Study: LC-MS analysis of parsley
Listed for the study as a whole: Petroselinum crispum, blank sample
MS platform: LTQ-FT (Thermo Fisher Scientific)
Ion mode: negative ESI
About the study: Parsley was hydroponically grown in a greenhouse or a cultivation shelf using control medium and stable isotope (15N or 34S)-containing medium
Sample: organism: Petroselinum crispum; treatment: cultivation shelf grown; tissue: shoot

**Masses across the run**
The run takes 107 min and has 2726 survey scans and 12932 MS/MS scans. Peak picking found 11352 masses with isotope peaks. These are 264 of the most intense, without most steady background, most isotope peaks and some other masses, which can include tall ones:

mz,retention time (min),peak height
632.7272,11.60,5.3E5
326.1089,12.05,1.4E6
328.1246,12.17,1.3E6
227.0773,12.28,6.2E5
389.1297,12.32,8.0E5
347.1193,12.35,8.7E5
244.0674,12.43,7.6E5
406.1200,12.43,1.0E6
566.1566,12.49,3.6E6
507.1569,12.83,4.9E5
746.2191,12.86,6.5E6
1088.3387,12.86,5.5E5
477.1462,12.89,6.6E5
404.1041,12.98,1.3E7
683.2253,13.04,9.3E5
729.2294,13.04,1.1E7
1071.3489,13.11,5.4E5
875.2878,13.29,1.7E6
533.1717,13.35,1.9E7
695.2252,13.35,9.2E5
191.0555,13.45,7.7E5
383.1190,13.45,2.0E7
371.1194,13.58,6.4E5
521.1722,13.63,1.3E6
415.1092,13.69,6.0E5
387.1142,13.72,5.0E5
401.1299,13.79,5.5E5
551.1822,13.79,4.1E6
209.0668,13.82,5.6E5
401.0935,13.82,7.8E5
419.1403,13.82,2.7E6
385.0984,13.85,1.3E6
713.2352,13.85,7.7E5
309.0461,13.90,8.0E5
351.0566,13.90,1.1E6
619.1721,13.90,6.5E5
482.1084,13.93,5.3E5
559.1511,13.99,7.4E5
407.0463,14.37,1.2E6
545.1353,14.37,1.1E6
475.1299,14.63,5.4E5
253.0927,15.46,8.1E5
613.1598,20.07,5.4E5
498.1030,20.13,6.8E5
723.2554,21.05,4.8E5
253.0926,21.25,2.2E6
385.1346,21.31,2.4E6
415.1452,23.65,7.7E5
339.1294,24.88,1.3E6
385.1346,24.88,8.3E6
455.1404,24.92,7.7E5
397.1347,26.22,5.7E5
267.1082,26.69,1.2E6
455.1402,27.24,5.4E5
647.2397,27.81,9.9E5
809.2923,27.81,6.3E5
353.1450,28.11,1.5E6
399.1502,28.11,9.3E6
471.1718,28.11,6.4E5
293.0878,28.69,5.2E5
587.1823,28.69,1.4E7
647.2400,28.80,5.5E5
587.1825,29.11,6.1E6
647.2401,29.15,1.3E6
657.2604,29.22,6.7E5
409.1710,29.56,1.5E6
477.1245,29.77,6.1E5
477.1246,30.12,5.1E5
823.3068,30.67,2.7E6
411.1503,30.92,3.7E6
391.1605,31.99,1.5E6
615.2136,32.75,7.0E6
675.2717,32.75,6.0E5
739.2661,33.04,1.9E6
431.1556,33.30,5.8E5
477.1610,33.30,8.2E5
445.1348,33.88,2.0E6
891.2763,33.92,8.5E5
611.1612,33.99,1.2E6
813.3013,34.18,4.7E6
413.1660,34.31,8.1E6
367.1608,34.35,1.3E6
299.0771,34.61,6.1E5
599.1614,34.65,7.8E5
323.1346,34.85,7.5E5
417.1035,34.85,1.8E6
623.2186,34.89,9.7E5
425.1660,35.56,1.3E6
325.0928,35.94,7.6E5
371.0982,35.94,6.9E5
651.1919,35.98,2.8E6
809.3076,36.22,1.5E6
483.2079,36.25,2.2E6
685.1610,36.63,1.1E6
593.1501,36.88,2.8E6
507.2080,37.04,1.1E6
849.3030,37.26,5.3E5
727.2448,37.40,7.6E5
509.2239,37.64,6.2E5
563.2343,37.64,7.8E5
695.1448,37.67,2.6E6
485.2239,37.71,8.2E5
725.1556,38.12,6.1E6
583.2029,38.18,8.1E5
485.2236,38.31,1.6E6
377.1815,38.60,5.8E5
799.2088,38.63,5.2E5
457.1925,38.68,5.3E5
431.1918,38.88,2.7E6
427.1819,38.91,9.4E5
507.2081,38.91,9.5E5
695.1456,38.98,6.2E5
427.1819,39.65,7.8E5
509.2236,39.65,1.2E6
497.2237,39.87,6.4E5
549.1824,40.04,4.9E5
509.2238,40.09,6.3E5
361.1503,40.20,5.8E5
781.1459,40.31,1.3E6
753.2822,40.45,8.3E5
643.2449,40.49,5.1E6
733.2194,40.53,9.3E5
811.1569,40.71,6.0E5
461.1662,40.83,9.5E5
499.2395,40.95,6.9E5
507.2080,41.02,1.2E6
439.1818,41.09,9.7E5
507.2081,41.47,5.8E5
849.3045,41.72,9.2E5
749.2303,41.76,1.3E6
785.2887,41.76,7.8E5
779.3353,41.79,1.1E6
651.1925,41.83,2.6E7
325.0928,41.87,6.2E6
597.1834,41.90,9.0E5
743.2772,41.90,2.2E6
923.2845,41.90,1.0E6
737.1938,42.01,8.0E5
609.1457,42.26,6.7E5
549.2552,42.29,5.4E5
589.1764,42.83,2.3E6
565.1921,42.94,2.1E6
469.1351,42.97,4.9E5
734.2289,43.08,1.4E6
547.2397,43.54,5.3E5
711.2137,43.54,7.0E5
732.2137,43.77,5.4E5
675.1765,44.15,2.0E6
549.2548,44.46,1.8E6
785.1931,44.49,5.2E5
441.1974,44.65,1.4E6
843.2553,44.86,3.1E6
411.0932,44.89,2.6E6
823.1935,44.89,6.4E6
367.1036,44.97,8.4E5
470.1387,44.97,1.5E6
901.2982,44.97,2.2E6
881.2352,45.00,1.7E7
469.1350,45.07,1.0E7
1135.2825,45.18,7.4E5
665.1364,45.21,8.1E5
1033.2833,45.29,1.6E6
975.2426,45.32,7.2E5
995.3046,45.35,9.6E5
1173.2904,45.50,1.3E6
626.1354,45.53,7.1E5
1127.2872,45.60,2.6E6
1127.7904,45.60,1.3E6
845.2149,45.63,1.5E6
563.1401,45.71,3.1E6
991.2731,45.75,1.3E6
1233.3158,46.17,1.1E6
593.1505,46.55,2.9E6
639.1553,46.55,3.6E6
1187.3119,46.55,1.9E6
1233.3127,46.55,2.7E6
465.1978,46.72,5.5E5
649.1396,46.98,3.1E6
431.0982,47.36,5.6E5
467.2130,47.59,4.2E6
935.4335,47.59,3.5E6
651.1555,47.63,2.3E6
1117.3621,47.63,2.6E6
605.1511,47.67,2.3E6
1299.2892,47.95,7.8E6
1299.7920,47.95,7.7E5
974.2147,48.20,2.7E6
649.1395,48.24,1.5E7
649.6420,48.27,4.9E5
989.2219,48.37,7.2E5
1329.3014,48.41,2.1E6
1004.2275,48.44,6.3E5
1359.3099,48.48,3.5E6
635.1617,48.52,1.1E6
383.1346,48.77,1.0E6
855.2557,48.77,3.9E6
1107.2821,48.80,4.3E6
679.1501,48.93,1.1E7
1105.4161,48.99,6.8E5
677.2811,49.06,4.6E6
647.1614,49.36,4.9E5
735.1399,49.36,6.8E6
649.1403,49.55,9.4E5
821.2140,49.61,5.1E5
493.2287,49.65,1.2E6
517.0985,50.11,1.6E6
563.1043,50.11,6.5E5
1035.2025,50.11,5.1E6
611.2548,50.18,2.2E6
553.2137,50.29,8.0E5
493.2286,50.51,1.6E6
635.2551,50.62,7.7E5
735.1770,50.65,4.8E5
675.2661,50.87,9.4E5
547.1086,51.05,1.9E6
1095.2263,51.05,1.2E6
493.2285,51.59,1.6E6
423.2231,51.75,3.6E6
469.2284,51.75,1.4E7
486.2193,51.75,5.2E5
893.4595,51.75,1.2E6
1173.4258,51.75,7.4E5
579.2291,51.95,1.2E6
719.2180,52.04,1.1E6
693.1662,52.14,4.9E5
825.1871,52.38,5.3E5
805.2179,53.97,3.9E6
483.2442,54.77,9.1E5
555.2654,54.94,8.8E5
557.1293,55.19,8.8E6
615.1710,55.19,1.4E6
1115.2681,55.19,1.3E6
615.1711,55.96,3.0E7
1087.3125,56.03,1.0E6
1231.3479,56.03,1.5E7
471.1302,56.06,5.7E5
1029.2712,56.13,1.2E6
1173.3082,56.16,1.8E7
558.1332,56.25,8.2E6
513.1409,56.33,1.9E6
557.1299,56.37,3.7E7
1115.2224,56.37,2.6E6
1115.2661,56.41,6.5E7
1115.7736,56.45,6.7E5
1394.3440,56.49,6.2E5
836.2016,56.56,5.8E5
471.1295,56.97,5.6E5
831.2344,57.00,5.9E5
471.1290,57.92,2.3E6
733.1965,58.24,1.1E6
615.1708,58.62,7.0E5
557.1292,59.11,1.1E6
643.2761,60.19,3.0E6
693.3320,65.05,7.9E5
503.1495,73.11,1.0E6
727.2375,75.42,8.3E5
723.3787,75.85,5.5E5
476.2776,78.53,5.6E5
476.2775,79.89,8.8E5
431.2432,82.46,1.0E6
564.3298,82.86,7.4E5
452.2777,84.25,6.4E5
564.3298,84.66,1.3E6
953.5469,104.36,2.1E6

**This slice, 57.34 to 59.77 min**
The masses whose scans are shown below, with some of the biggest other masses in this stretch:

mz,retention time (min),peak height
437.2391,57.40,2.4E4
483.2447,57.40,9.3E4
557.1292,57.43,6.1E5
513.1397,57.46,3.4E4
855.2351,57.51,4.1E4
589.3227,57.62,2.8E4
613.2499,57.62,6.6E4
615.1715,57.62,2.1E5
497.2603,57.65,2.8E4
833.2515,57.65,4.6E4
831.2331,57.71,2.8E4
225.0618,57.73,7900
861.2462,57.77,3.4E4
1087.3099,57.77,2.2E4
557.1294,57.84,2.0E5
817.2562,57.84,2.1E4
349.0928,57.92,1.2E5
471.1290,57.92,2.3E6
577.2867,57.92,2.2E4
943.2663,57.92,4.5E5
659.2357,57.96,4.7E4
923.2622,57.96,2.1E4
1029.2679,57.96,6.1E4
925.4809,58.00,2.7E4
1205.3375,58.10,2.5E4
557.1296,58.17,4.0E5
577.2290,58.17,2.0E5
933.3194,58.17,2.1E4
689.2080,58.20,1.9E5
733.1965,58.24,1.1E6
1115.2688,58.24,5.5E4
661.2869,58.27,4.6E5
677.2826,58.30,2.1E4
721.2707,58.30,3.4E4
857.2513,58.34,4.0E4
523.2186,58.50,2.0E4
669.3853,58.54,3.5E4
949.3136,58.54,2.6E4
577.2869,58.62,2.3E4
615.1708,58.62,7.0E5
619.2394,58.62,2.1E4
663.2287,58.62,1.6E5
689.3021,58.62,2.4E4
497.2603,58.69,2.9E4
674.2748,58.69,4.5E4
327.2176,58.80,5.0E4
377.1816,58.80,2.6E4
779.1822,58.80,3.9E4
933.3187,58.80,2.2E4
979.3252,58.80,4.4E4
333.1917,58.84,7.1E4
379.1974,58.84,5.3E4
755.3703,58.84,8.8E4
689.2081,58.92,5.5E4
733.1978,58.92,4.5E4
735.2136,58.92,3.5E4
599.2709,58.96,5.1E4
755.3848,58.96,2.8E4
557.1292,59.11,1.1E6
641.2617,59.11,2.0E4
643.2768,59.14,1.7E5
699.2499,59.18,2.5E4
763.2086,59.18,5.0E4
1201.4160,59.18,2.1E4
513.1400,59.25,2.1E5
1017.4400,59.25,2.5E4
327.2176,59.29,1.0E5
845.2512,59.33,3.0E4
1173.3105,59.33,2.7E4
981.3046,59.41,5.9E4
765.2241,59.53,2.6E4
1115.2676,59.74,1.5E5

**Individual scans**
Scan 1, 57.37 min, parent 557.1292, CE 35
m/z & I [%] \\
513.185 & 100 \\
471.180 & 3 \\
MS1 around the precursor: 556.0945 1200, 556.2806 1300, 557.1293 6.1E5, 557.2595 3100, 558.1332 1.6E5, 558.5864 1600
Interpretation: Ion formula probably C27H25O13-. This scan alone may not settle the call. Much of the strong signal is not assigned to this ion.

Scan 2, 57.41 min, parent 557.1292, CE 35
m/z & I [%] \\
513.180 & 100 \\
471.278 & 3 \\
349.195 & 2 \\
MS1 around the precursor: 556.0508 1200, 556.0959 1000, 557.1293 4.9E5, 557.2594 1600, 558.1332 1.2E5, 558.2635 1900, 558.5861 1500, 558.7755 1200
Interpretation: Ion formula probably C27H25O13-. This scan alone may not settle the call. Much of the strong signal is not assigned to this ion.

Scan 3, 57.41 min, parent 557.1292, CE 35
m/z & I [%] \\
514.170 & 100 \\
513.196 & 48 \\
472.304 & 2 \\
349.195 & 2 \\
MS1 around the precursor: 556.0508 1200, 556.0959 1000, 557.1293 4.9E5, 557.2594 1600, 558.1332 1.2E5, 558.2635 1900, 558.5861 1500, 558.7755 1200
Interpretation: Ion formula probably C27H25O13-. This scan alone may not settle the call. Much of the strong signal is not assigned to this ion.

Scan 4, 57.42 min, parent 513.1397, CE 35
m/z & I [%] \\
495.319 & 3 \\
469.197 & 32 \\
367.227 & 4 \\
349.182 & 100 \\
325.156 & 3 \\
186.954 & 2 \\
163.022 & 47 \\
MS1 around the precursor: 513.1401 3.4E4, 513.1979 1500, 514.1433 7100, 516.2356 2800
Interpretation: Ion C26H25O11-, likely [M-H]- of C26H26O11; structure open. This scan alone may not settle the call. Estimated probability 0.91.

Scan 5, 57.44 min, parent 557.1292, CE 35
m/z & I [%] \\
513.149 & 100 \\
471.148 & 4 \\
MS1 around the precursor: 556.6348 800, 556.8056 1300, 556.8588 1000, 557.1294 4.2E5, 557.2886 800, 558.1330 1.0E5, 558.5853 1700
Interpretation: Ion formula probably C27H25O13-. This scan alone may not settle the call. Much of the strong signal is not assigned to this ion.

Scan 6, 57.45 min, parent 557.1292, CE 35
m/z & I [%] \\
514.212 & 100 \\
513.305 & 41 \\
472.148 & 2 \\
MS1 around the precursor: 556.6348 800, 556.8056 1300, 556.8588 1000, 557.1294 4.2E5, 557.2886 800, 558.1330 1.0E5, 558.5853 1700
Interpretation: Ion formula probably C27H25O13-. This scan alone may not settle the call. Much of the strong signal is not assigned to this ion.

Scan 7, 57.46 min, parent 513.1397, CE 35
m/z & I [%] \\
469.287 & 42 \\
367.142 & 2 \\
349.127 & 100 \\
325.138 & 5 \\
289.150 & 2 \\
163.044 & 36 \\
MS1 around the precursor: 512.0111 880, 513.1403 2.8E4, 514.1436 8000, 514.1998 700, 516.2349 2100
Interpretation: Composition C26H25O11-; not identified further. This scan alone may not settle the call.

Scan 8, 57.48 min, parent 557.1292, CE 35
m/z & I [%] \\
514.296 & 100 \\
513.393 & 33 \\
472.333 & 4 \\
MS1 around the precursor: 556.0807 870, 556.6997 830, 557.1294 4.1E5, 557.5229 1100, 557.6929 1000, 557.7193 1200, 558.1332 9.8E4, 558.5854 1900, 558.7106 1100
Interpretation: Ion formula probably C27H25O13-. This scan alone may not settle the call. Much of the strong signal is not assigned to this ion.

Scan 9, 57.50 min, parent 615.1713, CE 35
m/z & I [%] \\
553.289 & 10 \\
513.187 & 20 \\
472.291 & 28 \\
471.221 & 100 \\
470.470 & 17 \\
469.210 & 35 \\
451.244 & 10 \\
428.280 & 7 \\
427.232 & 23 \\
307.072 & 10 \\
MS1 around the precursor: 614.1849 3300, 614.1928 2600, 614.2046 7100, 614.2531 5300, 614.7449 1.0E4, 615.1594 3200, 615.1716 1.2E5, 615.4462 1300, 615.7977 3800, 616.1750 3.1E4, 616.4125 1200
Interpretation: Composition C30H31O14-; not identified further. This scan alone may not settle the call. Much of the strong signal is not assigned to this ion.

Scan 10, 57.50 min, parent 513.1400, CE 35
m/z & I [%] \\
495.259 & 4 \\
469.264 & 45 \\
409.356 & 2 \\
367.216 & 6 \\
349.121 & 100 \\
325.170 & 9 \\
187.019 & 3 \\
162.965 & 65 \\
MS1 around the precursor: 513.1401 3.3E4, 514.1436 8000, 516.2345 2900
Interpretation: Composition C26H25O11-; not identified further. This scan alone may not settle the call. Much of the strong signal is not assigned to this ion.

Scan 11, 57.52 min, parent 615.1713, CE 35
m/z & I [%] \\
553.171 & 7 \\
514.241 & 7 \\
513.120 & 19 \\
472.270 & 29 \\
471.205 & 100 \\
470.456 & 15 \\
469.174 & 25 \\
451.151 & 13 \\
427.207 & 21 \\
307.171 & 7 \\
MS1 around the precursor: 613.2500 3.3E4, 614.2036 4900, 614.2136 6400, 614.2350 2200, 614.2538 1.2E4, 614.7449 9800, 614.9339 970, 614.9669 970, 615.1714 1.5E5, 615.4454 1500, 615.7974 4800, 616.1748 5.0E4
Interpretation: Composition C30H31O14-; not identified further. This scan alone may not settle the call.

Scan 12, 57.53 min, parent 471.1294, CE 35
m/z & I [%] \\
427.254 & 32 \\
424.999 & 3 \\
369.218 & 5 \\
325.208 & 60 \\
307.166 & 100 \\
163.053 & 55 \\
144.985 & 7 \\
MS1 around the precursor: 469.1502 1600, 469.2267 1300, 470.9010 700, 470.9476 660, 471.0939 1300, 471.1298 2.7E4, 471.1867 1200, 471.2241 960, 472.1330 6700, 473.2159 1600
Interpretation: Composition C24H23O10-; not identified further. This scan alone may not settle the call. Much of the strong signal is not assigned to this ion.

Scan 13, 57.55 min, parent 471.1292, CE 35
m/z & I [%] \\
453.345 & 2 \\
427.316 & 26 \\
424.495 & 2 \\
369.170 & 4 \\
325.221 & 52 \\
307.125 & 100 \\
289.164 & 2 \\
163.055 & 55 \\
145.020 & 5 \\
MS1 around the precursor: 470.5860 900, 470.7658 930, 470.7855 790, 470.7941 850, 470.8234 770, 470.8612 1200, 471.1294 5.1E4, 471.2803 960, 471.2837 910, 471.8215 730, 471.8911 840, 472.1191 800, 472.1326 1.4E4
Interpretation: Composition C24H23O10-; not identified further. This scan alone may not settle the call. Much of the strong signal is not assigned to this ion.

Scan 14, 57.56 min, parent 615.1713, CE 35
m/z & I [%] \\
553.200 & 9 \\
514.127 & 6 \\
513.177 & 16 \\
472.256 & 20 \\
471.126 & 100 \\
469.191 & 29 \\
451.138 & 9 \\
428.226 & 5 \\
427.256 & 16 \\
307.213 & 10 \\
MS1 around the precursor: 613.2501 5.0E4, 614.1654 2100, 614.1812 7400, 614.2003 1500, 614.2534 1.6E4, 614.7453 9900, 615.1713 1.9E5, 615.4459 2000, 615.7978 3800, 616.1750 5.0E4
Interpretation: Composition C30H31O14-; not identified further. This scan alone may not settle the call.

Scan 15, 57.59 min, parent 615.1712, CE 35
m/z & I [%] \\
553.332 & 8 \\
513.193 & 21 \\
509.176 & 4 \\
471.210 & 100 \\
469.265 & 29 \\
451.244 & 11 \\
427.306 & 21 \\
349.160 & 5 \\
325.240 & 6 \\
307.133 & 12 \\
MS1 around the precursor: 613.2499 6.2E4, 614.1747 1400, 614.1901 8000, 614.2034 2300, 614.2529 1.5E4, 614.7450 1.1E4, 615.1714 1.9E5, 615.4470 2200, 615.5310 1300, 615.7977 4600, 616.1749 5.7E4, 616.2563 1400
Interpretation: Composition C30H31O14-; not identified further. This scan alone may not settle the call. Much of the strong signal is not assigned to this ion.

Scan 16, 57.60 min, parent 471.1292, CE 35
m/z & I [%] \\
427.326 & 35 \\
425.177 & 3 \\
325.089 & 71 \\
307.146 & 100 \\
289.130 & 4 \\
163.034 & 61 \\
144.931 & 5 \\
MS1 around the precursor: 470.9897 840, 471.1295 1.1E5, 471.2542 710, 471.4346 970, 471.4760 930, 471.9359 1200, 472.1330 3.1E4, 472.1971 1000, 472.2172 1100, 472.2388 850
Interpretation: Composition C24H23O10-; not identified further. This scan alone may not settle the call. Much of the strong signal is not assigned to this ion.

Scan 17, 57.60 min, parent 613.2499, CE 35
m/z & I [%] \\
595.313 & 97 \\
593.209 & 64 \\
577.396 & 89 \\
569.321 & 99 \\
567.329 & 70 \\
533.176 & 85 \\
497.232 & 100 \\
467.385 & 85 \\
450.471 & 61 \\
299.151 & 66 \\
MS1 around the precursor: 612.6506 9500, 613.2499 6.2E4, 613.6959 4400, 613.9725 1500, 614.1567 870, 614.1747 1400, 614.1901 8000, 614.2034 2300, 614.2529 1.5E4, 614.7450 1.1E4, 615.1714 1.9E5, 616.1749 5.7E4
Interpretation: Ion formula probably C29H41O14-. Much of the strong signal is not assigned to this ion.

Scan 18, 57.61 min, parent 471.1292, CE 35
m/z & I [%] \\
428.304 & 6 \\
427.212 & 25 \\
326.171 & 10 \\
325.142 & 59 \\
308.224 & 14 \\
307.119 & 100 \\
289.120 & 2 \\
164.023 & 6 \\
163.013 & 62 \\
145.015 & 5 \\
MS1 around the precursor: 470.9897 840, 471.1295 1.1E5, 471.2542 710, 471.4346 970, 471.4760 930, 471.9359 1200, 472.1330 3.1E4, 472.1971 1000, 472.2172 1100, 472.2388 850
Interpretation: Composition C24H23O10-; not identified further. This scan alone may not settle the call.

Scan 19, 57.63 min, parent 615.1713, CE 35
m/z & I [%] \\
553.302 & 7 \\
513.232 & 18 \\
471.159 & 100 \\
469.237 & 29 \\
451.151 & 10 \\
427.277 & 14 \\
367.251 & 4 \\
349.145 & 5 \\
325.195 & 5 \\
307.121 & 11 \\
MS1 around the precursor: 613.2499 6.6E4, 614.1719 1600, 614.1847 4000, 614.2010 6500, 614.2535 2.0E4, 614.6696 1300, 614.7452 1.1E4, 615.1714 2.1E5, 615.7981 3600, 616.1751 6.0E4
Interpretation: Composition C30H31O14-; not identified further. This scan alone may not settle the call. Much of the strong signal is not assigned to this ion.

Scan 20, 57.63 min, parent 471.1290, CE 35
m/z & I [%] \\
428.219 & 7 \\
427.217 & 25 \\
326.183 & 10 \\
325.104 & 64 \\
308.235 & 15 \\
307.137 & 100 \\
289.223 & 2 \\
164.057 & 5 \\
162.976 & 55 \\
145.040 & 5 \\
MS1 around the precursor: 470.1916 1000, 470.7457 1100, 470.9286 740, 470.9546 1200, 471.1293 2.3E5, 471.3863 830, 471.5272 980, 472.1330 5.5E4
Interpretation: Composition C24H23O10-; not identified further. This scan alone may not settle the call. Much of the strong signal is not assigned to this ion.

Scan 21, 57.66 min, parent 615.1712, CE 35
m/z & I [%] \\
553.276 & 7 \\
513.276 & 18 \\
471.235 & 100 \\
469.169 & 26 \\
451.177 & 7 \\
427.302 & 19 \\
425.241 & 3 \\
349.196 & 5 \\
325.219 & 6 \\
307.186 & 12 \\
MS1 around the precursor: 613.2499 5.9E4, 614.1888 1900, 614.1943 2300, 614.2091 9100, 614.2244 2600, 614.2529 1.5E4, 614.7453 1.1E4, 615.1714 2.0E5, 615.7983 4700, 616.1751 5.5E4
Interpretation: Composition C30H31O14-; not identified further. This scan alone may not settle the call. Much of the strong signal is not assigned to this ion.

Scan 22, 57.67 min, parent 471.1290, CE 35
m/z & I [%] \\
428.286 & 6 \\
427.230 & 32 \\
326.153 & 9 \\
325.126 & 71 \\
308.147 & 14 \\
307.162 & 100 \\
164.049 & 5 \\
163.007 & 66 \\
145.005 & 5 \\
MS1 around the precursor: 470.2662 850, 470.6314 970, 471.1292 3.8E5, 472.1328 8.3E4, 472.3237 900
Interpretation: Composition C24H23O10-; not identified further. This scan alone may not settle the call. Much of the strong signal is not assigned to this ion.

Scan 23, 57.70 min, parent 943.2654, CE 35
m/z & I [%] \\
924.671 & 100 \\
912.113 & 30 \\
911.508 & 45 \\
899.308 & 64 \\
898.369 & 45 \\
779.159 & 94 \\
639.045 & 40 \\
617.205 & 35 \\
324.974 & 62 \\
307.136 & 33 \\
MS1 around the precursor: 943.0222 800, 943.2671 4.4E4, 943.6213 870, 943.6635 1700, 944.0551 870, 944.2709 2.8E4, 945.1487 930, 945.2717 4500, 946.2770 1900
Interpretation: Ion formula probably C48H47O20-. This scan alone may not settle the call. Much of the strong signal is not assigned to this ion.

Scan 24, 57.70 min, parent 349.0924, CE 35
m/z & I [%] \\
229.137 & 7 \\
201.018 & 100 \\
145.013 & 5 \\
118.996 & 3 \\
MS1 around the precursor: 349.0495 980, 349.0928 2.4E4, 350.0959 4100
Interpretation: [M+HCOO]- of C16H16O6; a weak lead is Oxypeucedanin, CC(C)(O)C(O)COc1c2ccoc2cc2oc(=O)ccc12 or something close to it. Estimated probability 0.59.
Ranked candidates for C16H16O6 [M+HCOO]-:
  Oxypeucedanin, CC(C)(O)C(O)COc1c2ccoc2cc2oc(=O)ccc12: 0.47
  Heraclenol, CC(C)(O)C(O)COc1c2occc2cc2ccc(=O)oc12: 0.17
  none of these: 0.36

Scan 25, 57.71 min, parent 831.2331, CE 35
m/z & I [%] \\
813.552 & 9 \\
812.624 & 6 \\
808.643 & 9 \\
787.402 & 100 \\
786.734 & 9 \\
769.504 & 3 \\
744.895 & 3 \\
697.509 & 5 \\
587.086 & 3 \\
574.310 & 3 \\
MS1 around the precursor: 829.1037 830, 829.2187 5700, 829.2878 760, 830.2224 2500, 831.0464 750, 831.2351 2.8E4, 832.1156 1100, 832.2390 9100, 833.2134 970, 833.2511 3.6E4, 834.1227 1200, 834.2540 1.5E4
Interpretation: Ion formula probably C39H43O20-. This scan alone may not settle the call. Much of the strong signal is not assigned to this ion.

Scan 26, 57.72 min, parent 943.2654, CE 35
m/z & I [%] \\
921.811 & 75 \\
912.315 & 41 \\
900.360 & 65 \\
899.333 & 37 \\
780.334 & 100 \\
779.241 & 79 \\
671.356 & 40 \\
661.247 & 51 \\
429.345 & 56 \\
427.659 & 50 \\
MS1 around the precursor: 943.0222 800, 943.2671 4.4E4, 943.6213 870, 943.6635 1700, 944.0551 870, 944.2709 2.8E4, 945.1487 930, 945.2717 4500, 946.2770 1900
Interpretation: Ion formula probably C48H47O20-. This scan alone may not settle the call. Much of the strong signal is not assigned to this ion.

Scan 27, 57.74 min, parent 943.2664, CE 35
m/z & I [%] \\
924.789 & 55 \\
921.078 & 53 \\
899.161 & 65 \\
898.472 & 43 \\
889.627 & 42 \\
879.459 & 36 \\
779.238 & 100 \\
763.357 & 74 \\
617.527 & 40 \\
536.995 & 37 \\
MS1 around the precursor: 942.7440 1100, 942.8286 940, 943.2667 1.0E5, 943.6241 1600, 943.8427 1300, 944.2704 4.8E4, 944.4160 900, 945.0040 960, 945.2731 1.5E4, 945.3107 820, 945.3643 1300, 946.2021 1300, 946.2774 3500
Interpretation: Ion formula probably C48H47O20-. Much of the strong signal is not assigned to this ion.

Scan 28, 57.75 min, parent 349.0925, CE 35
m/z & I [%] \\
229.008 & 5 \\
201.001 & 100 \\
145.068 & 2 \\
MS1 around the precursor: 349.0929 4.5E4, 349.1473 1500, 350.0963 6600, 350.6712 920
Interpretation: Ion formula probably C17H17O8-. This scan alone may not settle the call. Much of the strong signal is not assigned to this ion.

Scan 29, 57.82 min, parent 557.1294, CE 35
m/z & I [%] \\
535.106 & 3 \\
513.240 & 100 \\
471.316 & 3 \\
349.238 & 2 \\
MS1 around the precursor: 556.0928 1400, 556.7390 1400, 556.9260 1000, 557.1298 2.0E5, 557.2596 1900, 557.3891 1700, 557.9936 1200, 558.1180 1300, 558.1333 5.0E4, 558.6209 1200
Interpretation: Ion formula probably C27H25O13-. This scan alone may not settle the call. Much of the strong signal is not assigned to this ion.

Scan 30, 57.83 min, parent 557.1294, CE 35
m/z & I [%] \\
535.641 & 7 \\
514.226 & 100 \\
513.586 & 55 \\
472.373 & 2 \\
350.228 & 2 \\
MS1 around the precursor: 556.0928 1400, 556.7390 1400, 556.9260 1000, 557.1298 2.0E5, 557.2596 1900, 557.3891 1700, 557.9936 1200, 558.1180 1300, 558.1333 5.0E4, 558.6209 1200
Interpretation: Ion formula probably C27H25O13-. This scan alone may not settle the call. Much of the strong signal is not assigned to this ion.

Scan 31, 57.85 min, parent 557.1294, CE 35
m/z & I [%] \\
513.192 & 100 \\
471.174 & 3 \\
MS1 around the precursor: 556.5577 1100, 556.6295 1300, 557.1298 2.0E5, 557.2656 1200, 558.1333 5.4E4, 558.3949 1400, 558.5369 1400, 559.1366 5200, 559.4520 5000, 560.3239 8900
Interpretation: Ion formula probably C27H25O13-. This scan alone may not settle the call. Much of the strong signal is not assigned to this ion.

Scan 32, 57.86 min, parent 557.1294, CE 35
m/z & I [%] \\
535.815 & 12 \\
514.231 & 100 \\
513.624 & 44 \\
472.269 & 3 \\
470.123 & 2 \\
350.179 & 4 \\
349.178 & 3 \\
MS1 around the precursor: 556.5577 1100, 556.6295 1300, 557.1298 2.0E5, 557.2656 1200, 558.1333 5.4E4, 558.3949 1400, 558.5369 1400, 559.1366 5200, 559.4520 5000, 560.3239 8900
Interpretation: Ion formula probably C27H25O13-. This scan alone may not settle the call. Much of the strong signal is not assigned to this ion.

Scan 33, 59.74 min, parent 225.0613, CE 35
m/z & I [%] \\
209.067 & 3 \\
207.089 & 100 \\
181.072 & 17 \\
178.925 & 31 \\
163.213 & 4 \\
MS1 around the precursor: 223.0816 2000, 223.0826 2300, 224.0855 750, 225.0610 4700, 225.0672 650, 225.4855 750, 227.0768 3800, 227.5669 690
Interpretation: Ion formula probably C7H13O8-. Much of the strong signal is not assigned to this ion.

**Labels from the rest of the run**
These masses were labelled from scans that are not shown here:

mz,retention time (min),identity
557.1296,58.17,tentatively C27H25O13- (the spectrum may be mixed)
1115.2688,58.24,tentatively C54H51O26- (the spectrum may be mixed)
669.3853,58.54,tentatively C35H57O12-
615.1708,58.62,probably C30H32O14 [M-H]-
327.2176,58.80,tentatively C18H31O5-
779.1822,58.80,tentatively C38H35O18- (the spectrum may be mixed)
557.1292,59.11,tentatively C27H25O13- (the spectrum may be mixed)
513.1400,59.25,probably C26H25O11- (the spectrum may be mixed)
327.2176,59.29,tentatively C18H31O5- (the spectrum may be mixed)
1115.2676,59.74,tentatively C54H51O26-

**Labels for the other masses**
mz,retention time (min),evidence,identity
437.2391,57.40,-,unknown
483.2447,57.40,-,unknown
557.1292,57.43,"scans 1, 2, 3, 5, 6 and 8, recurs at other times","tentatively C27H25O13- (the spectrum may be mixed) (perhaps background, or a peak's tail)"
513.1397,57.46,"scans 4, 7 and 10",probably C26H26O11 [M-H]-
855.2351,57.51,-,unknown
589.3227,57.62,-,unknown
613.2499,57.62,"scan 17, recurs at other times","tentatively C29H41O14- (the spectrum may be mixed) (perhaps background, or a peak's tail)"
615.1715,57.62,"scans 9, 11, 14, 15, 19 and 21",probably C30H31O14- (the spectrum may be mixed)
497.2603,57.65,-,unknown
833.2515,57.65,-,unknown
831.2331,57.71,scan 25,tentatively C39H43O20- (the spectrum may be mixed)
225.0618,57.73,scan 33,tentatively C7H13O8- (the spectrum may be mixed)
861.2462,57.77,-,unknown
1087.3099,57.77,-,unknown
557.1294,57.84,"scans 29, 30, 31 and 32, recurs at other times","tentatively C27H25O13- (the spectrum may be mixed) (perhaps background, or a peak's tail)"
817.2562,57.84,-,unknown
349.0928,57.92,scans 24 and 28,"tentatively Oxypeucedanin or an isomer, C16H16O6 [M+HCOO]-"
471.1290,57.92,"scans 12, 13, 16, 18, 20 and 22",probably C24H23O10- (the spectrum may be mixed)
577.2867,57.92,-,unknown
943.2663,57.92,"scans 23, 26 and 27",tentatively C48H47O20- (the spectrum may be mixed)
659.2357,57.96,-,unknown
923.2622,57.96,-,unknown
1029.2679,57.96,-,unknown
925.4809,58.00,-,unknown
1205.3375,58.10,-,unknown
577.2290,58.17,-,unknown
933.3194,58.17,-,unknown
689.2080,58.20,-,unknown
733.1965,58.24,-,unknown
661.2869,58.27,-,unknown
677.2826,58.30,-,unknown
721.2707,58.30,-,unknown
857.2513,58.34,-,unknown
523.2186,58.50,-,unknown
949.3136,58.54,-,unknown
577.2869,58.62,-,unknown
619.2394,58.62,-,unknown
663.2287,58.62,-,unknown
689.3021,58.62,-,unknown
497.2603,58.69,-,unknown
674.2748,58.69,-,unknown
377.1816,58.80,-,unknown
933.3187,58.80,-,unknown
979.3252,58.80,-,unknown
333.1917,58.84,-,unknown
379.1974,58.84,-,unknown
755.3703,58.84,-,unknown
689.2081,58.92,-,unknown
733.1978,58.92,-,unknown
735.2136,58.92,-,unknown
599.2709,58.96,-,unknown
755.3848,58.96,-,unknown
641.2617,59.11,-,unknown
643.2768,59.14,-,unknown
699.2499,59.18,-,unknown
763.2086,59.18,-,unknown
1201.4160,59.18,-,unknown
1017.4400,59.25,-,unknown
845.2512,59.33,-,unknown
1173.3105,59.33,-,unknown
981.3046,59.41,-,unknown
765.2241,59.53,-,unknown